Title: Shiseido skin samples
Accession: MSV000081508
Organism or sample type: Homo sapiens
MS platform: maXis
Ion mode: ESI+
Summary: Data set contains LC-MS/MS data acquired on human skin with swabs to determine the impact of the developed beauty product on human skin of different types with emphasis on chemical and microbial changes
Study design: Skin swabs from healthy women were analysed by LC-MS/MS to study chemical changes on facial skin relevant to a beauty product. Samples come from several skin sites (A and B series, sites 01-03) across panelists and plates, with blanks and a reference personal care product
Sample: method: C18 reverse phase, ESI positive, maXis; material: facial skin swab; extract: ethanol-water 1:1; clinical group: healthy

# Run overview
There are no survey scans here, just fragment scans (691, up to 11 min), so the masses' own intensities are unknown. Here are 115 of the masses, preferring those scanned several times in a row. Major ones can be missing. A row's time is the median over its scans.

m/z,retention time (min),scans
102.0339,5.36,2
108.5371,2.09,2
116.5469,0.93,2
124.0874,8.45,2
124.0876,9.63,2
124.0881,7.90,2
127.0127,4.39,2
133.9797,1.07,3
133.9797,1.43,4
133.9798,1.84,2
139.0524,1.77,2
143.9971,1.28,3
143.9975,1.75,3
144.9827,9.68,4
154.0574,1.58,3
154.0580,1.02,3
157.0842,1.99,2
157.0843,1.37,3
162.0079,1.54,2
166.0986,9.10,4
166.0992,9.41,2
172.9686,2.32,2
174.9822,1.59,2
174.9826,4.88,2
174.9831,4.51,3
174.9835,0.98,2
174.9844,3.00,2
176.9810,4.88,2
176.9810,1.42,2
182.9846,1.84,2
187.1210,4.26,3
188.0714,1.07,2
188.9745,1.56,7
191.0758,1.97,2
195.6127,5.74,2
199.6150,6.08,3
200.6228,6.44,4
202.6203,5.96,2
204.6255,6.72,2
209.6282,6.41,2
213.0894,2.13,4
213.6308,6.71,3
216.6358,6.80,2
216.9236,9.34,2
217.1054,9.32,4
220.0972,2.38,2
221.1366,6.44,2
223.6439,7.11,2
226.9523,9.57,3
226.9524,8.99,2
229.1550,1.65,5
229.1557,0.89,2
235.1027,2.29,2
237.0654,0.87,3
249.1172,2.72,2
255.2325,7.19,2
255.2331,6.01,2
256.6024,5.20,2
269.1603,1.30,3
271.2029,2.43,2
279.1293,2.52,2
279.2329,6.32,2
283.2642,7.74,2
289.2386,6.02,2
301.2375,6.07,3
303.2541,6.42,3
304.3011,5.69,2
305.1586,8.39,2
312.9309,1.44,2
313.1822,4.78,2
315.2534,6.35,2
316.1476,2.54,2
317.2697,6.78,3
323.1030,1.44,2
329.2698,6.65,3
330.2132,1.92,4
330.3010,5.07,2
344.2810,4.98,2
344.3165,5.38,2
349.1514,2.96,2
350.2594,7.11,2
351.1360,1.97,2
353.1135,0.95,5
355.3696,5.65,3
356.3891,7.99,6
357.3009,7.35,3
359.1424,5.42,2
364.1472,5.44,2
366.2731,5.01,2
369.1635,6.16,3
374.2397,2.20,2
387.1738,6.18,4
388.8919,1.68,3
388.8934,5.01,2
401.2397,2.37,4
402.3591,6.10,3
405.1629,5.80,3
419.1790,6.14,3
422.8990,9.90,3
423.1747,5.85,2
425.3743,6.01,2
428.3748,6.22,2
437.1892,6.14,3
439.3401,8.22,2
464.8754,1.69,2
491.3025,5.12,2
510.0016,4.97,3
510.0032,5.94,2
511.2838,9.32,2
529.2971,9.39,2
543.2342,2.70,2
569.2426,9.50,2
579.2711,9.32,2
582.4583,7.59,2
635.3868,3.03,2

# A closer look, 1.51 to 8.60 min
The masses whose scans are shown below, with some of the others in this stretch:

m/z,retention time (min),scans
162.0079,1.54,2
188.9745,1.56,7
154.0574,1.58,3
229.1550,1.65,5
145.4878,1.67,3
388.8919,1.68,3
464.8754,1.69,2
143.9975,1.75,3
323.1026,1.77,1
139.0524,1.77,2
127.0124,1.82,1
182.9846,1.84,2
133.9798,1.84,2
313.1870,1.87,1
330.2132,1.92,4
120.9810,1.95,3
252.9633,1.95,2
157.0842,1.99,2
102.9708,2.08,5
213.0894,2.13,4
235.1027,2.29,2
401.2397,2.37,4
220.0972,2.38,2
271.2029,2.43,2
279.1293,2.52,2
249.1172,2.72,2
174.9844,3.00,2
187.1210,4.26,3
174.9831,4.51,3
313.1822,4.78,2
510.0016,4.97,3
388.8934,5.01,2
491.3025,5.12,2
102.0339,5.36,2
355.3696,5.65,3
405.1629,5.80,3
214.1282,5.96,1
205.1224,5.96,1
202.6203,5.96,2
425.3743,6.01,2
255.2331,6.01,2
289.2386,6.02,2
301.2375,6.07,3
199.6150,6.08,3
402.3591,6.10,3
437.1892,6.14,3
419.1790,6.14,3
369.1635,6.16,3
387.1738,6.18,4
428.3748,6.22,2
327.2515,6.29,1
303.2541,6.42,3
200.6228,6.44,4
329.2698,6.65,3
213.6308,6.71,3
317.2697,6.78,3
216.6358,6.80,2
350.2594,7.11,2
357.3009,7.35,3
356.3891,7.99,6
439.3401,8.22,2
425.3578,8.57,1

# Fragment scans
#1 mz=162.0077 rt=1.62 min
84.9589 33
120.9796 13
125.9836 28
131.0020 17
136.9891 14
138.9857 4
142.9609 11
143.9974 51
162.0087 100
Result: Likely inorganic or metal-containing ion. Estimated probability 0.80.

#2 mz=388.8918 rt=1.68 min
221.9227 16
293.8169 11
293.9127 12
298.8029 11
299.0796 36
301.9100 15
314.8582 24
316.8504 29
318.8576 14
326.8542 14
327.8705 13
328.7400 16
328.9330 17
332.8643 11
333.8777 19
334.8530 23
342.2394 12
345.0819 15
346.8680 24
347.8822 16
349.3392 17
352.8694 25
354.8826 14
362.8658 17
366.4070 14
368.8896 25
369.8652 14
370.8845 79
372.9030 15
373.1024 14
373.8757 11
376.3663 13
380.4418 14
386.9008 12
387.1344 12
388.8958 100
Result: Losses from the precursor: H2O to 370.8845, 2 H2O to 352.8694. No confident formula. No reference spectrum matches.

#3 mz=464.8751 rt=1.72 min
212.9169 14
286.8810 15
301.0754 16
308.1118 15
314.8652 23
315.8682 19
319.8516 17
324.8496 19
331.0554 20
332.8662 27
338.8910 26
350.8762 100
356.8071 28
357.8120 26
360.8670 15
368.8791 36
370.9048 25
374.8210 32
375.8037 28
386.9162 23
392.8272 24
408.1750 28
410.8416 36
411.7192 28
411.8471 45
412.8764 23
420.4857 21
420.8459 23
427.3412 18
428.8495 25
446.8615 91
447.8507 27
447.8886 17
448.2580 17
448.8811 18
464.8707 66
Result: Losses from the precursor: NH3 to 447.8507, H2O to 446.8615, 3 H2O to 410.8416. No confident formula. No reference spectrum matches.

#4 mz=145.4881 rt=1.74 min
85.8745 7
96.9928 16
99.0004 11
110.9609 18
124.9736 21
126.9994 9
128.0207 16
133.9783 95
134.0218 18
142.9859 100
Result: Likely inorganic or metal-containing ion. Estimated probability 0.80.

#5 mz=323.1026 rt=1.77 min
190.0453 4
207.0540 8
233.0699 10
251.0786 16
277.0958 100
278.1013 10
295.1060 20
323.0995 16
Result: Losses from the precursor: CO to 295.1060, CH2O2 to 277.0958. Ranked ion formulas (unconfirmed): C10H19N4O6S+ 0.10. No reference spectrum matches.

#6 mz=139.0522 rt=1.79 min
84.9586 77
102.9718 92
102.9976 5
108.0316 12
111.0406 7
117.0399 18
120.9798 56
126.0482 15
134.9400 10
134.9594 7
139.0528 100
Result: Likely inorganic or metal-containing ion. Estimated probability 0.80.

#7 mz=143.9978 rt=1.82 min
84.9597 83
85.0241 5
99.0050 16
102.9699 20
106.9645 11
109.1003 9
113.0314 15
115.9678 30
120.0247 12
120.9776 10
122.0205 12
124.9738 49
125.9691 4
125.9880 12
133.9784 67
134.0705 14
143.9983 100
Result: Likely inorganic or metal-containing ion. Estimated probability 0.80.

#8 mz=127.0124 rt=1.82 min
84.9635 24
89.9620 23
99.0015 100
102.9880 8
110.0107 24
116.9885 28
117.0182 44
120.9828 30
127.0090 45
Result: Likely inorganic or metal-containing ion. A better scan would help confirm this. Estimated probability 0.67.

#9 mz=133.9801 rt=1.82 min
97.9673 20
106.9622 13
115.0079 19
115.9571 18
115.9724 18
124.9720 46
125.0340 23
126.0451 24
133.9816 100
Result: Likely inorganic or metal-containing ion. A better scan would help confirm this. Estimated probability 0.73.

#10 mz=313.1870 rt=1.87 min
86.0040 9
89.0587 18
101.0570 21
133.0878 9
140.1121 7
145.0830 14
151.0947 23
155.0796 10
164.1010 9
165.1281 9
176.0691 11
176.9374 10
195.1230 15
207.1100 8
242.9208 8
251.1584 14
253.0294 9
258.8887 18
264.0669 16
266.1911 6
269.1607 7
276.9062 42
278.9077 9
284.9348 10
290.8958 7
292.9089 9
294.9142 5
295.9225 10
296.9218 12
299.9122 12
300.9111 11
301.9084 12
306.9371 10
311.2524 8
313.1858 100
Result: Tentative composition C13H29O8+. A better scan would help confirm this.

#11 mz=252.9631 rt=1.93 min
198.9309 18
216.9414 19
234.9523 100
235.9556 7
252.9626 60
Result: Likely inorganic or metal-containing ion. Estimated probability 0.80.

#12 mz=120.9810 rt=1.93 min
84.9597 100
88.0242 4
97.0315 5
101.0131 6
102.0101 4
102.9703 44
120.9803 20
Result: Likely inorganic or metal-containing ion. A better scan would help confirm this. Estimated probability 0.75.

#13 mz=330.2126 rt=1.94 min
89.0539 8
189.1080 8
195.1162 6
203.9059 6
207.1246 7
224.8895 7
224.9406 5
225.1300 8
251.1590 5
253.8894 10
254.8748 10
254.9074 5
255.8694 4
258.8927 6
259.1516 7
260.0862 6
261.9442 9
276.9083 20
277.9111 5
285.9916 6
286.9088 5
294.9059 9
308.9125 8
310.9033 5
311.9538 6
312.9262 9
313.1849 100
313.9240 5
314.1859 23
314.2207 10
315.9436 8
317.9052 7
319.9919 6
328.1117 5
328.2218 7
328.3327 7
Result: Tentative composition C13H32NO8+. This ion alone may not settle the call. Estimated probability 0.76.
Peaks:
259.1516 C13H23O5+
313.1849 C13H29O8+ loss of NH3

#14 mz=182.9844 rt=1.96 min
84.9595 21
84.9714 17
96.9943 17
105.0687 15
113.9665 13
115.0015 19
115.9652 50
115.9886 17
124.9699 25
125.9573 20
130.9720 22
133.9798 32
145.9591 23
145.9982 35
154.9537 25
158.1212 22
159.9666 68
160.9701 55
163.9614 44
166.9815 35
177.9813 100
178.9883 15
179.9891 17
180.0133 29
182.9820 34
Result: Likely inorganic or metal-containing ion. A better scan would help confirm this. Estimated probability 0.75.

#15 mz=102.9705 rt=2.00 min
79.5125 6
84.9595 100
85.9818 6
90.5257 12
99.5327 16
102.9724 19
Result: Likely inorganic or metal-containing ion. A better scan would help confirm this. Estimated probability 0.78.

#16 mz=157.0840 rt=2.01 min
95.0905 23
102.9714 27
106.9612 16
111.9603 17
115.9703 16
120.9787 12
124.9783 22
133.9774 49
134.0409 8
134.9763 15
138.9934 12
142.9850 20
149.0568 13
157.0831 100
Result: Tentative composition C6H14NaO3+. A better scan would help confirm this. Some main peaks are unassigned, so the spectrum may be mixed.

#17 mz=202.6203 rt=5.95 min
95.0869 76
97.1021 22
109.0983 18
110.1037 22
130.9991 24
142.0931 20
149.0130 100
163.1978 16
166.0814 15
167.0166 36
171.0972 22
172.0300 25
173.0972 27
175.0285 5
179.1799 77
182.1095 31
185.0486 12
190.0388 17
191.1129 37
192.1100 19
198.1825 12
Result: No confident formula. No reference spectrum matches.

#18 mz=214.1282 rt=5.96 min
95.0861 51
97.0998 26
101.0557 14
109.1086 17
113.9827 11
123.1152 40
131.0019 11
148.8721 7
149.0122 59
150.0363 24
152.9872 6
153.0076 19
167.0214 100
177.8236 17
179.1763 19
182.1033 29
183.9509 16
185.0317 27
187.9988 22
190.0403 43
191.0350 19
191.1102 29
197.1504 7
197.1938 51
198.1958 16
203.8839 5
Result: Losses from the precursor: CH4O to 182.1033. By mass alone: 97.0998 C7H13+, 95.0861 C7H11+. No confident formula. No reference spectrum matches.

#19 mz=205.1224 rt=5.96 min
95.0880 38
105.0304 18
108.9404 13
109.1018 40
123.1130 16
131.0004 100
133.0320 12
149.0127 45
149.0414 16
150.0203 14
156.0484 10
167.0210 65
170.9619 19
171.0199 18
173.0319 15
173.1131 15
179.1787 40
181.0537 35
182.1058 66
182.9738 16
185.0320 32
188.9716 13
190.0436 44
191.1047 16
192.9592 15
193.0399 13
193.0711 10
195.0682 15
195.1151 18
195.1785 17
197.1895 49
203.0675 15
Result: Tentative composition C13H17O2+. The call may need more than this one scan. Some main peaks are unassigned, so the spectrum may be mixed.

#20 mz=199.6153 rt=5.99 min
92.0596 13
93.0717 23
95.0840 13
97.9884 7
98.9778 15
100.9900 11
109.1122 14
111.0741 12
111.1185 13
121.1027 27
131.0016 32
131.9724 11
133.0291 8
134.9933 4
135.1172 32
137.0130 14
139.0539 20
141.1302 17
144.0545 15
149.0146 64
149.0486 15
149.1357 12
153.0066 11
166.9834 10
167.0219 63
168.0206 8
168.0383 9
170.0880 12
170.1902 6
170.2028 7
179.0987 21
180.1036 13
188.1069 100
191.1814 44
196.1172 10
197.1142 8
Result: No confident formula. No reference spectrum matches.

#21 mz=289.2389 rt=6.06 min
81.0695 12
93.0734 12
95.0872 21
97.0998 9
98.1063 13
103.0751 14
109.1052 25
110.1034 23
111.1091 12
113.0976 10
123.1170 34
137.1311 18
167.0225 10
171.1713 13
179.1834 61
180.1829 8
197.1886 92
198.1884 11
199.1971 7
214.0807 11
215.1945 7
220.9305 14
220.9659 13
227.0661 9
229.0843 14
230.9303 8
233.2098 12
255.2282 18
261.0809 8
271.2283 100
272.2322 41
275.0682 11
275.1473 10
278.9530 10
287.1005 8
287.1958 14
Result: Tentatively the lipid MG 13:0 (C16H32O4, [M+H]+). Estimated probability 0.56.
Peaks:
81.0695 C6H9+
95.0872 C7H11+
97.0998 C7H13+ loss of C9H20O4
103.0751 C5H11O2+ loss of C11H22O2
113.0976 C7H13O+ loss of C9H20O3
123.1170 C9H15+
137.1311 C10H17+
197.1886 C13H25O+ loss of C3H8O3
233.2098 C13H29O3+ loss of C3H4O
271.2283 C16H31O3+ loss of H2O

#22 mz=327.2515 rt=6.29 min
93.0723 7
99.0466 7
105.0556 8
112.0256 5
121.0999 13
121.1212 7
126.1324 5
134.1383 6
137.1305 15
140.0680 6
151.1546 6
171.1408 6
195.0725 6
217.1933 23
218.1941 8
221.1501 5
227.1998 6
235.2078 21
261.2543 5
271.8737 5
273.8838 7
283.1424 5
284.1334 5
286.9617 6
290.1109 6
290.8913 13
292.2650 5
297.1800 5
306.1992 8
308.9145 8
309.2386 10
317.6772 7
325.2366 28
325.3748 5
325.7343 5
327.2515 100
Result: Losses from the precursor: H2O to 309.2386. Ranked ion formulas (unconfirmed): C19H35O4+ 0.67. Top candidate: [M+H]+ of C19H34O4. Under C19H35O4+: fragment formulas: 235.2078 C16H27O+, 227.1998 C14H27O2+, 217.1933 C16H25+, 121.0999 C9H13+, 105.0556 C4H9O3+. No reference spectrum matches.

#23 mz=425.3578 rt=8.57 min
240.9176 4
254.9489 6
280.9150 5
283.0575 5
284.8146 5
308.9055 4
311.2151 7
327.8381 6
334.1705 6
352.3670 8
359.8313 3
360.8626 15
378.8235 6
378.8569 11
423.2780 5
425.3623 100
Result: Tentative composition C24H50NaO4+. This ion alone may not settle the call.

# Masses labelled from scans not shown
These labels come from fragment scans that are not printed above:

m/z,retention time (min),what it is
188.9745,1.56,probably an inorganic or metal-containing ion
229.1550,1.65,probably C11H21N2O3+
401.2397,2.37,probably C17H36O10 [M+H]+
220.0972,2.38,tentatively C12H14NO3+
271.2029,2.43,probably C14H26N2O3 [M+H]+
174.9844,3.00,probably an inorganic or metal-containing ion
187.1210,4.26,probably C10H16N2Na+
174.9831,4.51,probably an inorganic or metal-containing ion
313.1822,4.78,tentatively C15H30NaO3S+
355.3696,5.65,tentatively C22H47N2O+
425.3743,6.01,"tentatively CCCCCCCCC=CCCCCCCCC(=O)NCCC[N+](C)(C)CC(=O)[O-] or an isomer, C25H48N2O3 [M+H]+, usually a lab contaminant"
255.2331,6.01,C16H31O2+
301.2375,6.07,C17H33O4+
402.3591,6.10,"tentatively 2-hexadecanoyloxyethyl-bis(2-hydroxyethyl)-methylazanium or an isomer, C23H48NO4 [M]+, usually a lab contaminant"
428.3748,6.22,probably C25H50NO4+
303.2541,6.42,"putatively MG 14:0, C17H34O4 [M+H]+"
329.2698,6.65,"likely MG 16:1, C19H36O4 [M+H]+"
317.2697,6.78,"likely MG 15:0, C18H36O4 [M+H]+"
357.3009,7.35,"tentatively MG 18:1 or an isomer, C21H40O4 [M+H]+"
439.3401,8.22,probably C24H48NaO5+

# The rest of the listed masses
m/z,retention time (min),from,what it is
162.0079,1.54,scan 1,probably an inorganic or metal-containing ion
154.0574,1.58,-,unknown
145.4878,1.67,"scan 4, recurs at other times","probably an inorganic or metal-containing ion (perhaps background, or a peak's tail)"
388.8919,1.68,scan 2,unknown
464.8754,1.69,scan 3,unknown
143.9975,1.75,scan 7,probably an inorganic or metal-containing ion
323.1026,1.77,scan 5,unknown
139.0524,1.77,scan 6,probably an inorganic or metal-containing ion
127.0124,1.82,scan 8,probably an inorganic or metal-containing ion
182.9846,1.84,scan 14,probably an inorganic or metal-containing ion
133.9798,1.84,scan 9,probably an inorganic or metal-containing ion
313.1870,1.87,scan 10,tentatively C13H29O8+
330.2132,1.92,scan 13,tentatively C13H32NO8+
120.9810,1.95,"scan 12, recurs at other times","probably an inorganic or metal-containing ion (perhaps background, or a peak's tail)"
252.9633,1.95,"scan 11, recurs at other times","probably an inorganic or metal-containing ion (perhaps background, or a peak's tail)"
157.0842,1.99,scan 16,tentatively C6H14NaO3+ (the spectrum may be mixed)
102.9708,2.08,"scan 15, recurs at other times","probably an inorganic or metal-containing ion (perhaps background, or a peak's tail)"
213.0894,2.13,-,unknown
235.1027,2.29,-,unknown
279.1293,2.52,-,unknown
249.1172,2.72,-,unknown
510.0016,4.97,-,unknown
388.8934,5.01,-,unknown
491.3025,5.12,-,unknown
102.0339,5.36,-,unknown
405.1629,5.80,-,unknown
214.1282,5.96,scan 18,unknown
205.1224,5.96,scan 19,tentatively C13H17O2+ (the spectrum may be mixed)
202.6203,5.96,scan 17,unknown
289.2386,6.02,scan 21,"tentatively MG 13:0, C16H32O4 [M+H]+"
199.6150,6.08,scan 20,unknown
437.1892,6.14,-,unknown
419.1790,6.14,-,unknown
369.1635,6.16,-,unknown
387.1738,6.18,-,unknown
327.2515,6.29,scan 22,unknown
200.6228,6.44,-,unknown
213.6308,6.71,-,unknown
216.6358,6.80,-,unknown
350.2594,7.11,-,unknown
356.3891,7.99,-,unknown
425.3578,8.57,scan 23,tentatively C24H50NaO4+